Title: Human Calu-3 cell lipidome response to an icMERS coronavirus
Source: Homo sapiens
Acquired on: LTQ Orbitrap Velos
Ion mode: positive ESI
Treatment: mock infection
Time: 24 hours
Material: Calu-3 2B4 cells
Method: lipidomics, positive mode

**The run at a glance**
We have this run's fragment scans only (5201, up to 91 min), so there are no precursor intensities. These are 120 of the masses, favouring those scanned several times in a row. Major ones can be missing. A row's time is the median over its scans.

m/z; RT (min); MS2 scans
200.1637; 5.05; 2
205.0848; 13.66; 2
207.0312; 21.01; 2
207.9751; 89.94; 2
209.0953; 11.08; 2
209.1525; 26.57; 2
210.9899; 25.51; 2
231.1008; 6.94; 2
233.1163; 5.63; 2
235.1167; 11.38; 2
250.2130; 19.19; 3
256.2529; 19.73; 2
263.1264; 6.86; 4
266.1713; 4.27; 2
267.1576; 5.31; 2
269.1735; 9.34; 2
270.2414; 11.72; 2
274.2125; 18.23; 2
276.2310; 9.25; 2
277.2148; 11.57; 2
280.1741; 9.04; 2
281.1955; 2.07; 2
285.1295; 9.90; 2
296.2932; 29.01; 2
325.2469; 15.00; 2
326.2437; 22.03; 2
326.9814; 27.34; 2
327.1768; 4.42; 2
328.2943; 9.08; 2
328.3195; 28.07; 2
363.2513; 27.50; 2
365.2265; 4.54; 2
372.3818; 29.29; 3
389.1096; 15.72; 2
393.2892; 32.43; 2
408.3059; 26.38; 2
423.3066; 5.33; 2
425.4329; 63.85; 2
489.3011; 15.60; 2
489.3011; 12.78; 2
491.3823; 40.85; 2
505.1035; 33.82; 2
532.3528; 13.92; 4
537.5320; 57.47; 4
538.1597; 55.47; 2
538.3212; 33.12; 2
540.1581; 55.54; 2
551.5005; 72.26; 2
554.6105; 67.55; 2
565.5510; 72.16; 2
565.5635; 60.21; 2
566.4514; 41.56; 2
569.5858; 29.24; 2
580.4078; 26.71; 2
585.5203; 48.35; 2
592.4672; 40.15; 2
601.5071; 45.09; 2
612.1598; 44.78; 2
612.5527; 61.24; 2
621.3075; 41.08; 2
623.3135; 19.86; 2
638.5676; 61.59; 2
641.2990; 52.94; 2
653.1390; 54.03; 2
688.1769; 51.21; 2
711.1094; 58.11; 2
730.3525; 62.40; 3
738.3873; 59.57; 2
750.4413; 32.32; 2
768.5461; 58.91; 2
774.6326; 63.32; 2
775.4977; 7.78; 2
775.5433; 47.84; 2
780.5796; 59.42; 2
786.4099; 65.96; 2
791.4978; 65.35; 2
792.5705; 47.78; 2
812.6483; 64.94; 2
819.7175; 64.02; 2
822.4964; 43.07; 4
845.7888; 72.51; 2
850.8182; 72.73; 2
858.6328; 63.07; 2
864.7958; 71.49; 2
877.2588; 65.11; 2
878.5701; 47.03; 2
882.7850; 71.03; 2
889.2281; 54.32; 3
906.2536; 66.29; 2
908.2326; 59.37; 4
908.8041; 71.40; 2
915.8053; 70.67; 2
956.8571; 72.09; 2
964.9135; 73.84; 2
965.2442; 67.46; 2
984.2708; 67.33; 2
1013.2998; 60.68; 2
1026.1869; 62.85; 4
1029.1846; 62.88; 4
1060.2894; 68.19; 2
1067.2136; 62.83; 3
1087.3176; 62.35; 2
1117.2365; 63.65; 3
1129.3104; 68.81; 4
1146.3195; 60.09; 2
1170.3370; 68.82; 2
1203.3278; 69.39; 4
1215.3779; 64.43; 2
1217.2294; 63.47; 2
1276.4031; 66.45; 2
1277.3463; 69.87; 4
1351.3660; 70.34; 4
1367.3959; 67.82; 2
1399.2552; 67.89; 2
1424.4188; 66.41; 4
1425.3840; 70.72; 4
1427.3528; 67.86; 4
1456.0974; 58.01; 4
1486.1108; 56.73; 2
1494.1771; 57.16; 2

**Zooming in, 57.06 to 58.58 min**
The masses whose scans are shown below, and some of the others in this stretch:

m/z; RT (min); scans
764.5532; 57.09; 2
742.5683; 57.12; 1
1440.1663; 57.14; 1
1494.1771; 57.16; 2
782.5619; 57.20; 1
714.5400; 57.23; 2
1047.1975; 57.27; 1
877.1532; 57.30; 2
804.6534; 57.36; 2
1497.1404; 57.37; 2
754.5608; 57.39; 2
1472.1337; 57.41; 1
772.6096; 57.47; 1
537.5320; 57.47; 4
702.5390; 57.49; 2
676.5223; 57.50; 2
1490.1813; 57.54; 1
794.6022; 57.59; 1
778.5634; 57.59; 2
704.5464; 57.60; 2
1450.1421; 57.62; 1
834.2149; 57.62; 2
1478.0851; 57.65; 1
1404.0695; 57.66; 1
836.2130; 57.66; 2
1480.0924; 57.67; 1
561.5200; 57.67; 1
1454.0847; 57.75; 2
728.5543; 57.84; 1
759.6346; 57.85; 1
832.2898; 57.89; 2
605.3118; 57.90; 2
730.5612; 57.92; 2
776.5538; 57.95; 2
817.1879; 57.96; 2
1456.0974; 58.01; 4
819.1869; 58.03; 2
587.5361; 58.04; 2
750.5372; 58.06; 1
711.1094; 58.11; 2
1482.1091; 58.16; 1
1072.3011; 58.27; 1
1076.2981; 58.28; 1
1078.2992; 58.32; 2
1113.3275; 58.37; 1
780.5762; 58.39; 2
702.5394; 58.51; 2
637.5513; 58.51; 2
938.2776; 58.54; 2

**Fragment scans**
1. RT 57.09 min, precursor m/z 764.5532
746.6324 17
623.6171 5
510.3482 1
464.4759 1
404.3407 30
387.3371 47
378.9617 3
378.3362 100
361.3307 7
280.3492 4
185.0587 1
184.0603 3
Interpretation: Composition C44H79NO7P+; not identified further. Confidence 0.98. Class: Glycerophospholipids. A better scan would help confirm this.
Fragment ions:
- 361.3307 C21H45O4+
- 378.3362 C24H44NO2+

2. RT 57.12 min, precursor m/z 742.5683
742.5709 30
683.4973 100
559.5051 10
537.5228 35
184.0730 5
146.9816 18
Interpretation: C40H82NNaO7P+; most likely C40H82NO7P as [M+Na]+. No structure assigned. Confidence 0.95. Class: Glycerophospholipids.
Fragment ions:
- 146.9816 C2H5NaO4P+
- 537.5228 C35H69O3+
- 683.4973 C37H73NaO7P+ (C3H9N lost)
- 742.5709 C40H82NNaO7P+ precursor

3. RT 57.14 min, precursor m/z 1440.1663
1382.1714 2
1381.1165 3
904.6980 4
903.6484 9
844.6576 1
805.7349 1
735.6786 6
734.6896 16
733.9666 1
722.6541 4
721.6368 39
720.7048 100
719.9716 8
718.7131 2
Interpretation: Composition C80H165N2O14P2+; not identified further. This ion alone may not settle the call. Some main peaks are unassigned, so the spectrum may be mixed.

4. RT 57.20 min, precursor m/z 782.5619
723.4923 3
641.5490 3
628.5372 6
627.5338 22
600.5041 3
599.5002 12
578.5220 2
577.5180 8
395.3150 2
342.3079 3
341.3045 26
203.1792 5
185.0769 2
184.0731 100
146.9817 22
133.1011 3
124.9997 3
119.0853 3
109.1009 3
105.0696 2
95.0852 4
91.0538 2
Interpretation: Ion formula probably C42H82NNaO8P+. Confidence 0.84.
Fragment ions:
- 95.0852 C7H11+
- 146.9817 C2H5NaO4P+
- 203.1792 C15H23+
- 341.3045 C21H41O3+

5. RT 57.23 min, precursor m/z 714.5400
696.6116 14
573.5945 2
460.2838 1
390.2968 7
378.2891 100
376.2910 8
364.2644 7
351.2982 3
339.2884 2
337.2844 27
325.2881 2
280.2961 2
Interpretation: Composition C40H77NO7P+; not identified further. Confidence 0.97. Class: Glycerophospholipids. A better scan would help confirm this.
Fragment ions:
- 364.2644 C25H34NO+

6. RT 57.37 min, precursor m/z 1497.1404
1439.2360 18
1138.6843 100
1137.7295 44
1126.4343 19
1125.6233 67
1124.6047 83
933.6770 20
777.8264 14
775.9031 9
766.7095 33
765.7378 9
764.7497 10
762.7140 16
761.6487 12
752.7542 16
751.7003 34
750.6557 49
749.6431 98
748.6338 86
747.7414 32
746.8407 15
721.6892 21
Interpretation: Ion formula probably C82H164NO17P2+. A better scan would help confirm this. Some main peaks are unassigned, so the spectrum may be mixed.

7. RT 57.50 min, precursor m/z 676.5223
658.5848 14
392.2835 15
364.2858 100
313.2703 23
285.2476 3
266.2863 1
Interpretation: Composition C37H75NO7P+; not identified further. A better scan would help confirm this.

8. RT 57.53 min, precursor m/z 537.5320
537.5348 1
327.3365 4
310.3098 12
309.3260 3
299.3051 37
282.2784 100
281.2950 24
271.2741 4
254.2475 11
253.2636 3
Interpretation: Tentatively N-[2-(hexadecanoylamino)ethyl]hexadecanamide, CCCCCCCCCCCCCCCC(=O)NCCNC(=O)CCCCCCCCCCCCCCC or a related isomer (C34H68N2O2, [M+H]+). Confidence 0.57. Class: Fatty Acyls.
Fragment ions:
- 254.2475 C16H32NO+
- 271.2741 C16H35N2O+
- 281.2950 C18H37N2+
- 282.2784 C18H36NO+
- 299.3051 C18H39N2O+
- 310.3098 C20H40NO+
- 537.5348 C34H69N2O2+ precursor

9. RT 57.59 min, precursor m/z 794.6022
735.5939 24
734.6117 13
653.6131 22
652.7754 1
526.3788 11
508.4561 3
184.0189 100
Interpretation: Ion formula probably C46H85NO7P+. A better scan would help confirm this. Some main peaks are unassigned, so the spectrum may be mixed.

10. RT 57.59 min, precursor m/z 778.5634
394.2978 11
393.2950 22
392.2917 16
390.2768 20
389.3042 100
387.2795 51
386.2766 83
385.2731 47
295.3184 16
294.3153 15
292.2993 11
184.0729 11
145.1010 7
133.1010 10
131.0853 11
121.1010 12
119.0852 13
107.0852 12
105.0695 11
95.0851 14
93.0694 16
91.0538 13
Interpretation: Low-mass fragments fit 145.1010 C11H13+, 133.1010 C10H13+, 131.0853 C10H11+, 121.1010 C9H13+, 119.0852 C9H11+, 107.0852 C8H11+, 105.0695 C8H9+, 95.0851 C7H11+, 93.0694 C7H9+, 91.0538 C7H7+. No formula scored well. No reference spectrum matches.

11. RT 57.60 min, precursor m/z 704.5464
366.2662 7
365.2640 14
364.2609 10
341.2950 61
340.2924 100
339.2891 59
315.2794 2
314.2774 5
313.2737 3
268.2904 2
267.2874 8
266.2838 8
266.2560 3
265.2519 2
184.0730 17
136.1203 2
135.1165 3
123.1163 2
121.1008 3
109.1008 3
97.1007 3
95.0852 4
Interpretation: Ion formula probably C39H77NO7P+. Confidence 0.86. Class: Glycerophospholipids. What was isolated is the M+2 isotope of that ion.

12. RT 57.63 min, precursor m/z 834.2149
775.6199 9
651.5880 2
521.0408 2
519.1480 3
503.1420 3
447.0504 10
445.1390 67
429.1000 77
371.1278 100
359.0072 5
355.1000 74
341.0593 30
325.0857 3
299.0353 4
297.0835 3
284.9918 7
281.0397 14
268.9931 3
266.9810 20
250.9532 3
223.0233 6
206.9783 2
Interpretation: Likely siloxane background ion. A better scan would help confirm this. Confidence 0.93.

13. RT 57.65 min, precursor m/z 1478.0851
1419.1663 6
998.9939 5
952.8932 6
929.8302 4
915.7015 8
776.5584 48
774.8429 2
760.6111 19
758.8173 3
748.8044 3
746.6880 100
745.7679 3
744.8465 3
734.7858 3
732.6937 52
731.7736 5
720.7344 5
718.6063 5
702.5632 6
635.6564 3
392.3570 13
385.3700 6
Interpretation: Ion formula probably C82H156N2NaO14P2+. This ion alone may not settle the call. Some main peaks are unassigned, so the spectrum may be mixed.

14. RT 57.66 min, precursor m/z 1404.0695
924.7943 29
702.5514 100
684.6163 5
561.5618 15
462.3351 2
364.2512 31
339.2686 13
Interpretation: Composition C78H153N2O14P2+; not identified further. This ion alone may not settle the call. Some main peaks are unassigned, so the spectrum may be mixed.

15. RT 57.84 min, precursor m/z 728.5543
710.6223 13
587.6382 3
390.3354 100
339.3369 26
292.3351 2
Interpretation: Tentatively the lipid PE 36:1 (C41H80NO8P, [M+H-H2O]+). Confidence 0.61.
Fragment ions:
- 390.3354 C25H44NO2+

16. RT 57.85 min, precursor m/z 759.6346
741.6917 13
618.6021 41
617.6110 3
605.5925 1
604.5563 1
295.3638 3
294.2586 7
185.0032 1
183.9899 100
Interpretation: Ion formula probably C43H88N2O6P+. A better scan would help confirm this. Some main peaks are unassigned, so the spectrum may be mixed.

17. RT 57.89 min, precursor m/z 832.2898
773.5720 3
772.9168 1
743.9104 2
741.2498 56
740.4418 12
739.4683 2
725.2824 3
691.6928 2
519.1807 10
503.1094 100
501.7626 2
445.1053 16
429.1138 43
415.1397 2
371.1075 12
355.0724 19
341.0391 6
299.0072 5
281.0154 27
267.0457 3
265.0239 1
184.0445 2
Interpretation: Likely siloxane background ion. A better scan would help confirm this. Confidence 0.93.

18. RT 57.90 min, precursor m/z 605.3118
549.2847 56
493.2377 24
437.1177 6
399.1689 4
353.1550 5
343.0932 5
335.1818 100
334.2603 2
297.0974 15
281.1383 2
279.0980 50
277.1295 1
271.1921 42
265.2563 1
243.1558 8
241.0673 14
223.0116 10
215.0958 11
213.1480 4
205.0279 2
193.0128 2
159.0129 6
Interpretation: Composition C33H51O6P2+; not identified further. A better scan would help confirm this.

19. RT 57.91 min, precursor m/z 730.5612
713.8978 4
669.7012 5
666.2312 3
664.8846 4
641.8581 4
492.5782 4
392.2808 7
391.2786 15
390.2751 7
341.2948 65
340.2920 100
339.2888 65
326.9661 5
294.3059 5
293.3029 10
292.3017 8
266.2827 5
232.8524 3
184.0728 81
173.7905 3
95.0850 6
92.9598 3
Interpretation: Ion formula probably C41H79NO7P+. What was isolated is the M+2 isotope of that ion. Confidence 0.69.

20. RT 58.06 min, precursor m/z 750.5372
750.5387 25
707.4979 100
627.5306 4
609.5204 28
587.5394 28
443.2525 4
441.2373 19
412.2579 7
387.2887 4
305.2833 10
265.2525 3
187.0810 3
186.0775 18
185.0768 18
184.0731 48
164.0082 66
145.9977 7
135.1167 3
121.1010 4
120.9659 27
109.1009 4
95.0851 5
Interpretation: Ion formula probably C41H78NNaO7P+. Confidence 0.89. Class: Glycerophospholipids. A better scan would help confirm this.
Fragment ions:
- 95.0851 C7H11+
- 121.1010 C9H13+
- 145.9977 C2H6NNaO3P+
- 164.0082 C2H8NNaO4P+
- 305.2833 C21H37O+
- 387.2887 C25H39O3+
- 412.2579 C20H40NNaO4P+
- 441.2373 C21H39NaO6P+
- 443.2525 C21H41NaO6P+
- 587.5394 C39H71O3+
- 609.5204 C39H70NaO3+
- 707.4979 C39H73NaO7P+ (C2H5N lost)
- 750.5387 C41H78NNaO7P+ precursor

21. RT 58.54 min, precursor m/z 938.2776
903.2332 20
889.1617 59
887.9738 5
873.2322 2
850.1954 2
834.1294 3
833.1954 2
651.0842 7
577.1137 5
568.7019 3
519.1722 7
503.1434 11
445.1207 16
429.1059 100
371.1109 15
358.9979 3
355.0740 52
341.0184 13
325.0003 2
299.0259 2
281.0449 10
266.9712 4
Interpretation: Likely siloxane background ion. A better scan would help confirm this. Confidence 0.93.

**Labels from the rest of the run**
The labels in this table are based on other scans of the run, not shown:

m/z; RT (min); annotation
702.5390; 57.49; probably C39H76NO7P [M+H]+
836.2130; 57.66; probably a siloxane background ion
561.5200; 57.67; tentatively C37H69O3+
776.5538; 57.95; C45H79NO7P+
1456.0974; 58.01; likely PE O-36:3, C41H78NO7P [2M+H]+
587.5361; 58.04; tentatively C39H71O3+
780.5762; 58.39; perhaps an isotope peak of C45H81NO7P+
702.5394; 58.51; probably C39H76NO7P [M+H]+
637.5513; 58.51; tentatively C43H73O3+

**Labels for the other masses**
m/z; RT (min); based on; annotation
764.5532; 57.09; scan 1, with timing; probably C44H79NO7P+, though it may just be [M+2Na-H]+ of the molecule that gives 742.5683 (C40H82NO7P)
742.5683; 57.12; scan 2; probably C40H82NO7P [M+Na]+
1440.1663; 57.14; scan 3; probably C80H165N2O14P2+ (the spectrum may be mixed)
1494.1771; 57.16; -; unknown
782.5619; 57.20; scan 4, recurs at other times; tentatively C42H82NNaO8P+ (perhaps background, or a peak's tail)
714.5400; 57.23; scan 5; probably C40H77NO7P+
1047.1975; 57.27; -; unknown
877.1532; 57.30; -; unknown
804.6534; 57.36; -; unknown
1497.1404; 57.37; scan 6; tentatively C82H164NO17P2+ (the spectrum may be mixed)
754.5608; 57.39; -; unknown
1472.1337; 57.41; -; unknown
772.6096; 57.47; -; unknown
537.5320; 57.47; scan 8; tentatively N-[2-(hexadecanoylamino)ethyl]hexadecanamide or an isomer, C34H68N2O2 [M+H]+, usually a lab contaminant
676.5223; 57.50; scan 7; probably C37H75NO7P+
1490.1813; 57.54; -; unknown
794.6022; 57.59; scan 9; tentatively C46H85NO7P+ (the spectrum may be mixed)
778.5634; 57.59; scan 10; unknown
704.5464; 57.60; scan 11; perhaps an isotope peak of C39H77NO7P+
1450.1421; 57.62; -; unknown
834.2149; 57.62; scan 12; probably a siloxane background ion
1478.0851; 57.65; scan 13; tentatively C82H156N2NaO14P2+ (the spectrum may be mixed)
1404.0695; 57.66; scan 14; probably C78H153N2O14P2+ (the spectrum may be mixed)
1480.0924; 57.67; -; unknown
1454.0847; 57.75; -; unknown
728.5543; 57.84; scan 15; tentatively PE 36:1, C41H80NO8P [M+H-H2O]+
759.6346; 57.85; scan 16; tentatively C43H88N2O6P+ (the spectrum may be mixed)
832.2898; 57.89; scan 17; probably a siloxane background ion
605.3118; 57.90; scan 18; probably C33H51O6P2+
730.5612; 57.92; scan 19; perhaps an isotope peak of C41H79NO7P+
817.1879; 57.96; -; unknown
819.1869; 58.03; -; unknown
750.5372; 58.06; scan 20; tentatively C41H78NNaO7P+
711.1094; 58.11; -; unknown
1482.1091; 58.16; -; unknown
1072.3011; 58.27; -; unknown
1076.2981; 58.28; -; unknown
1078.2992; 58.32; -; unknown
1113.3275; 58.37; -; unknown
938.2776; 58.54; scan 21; probably a siloxane background ion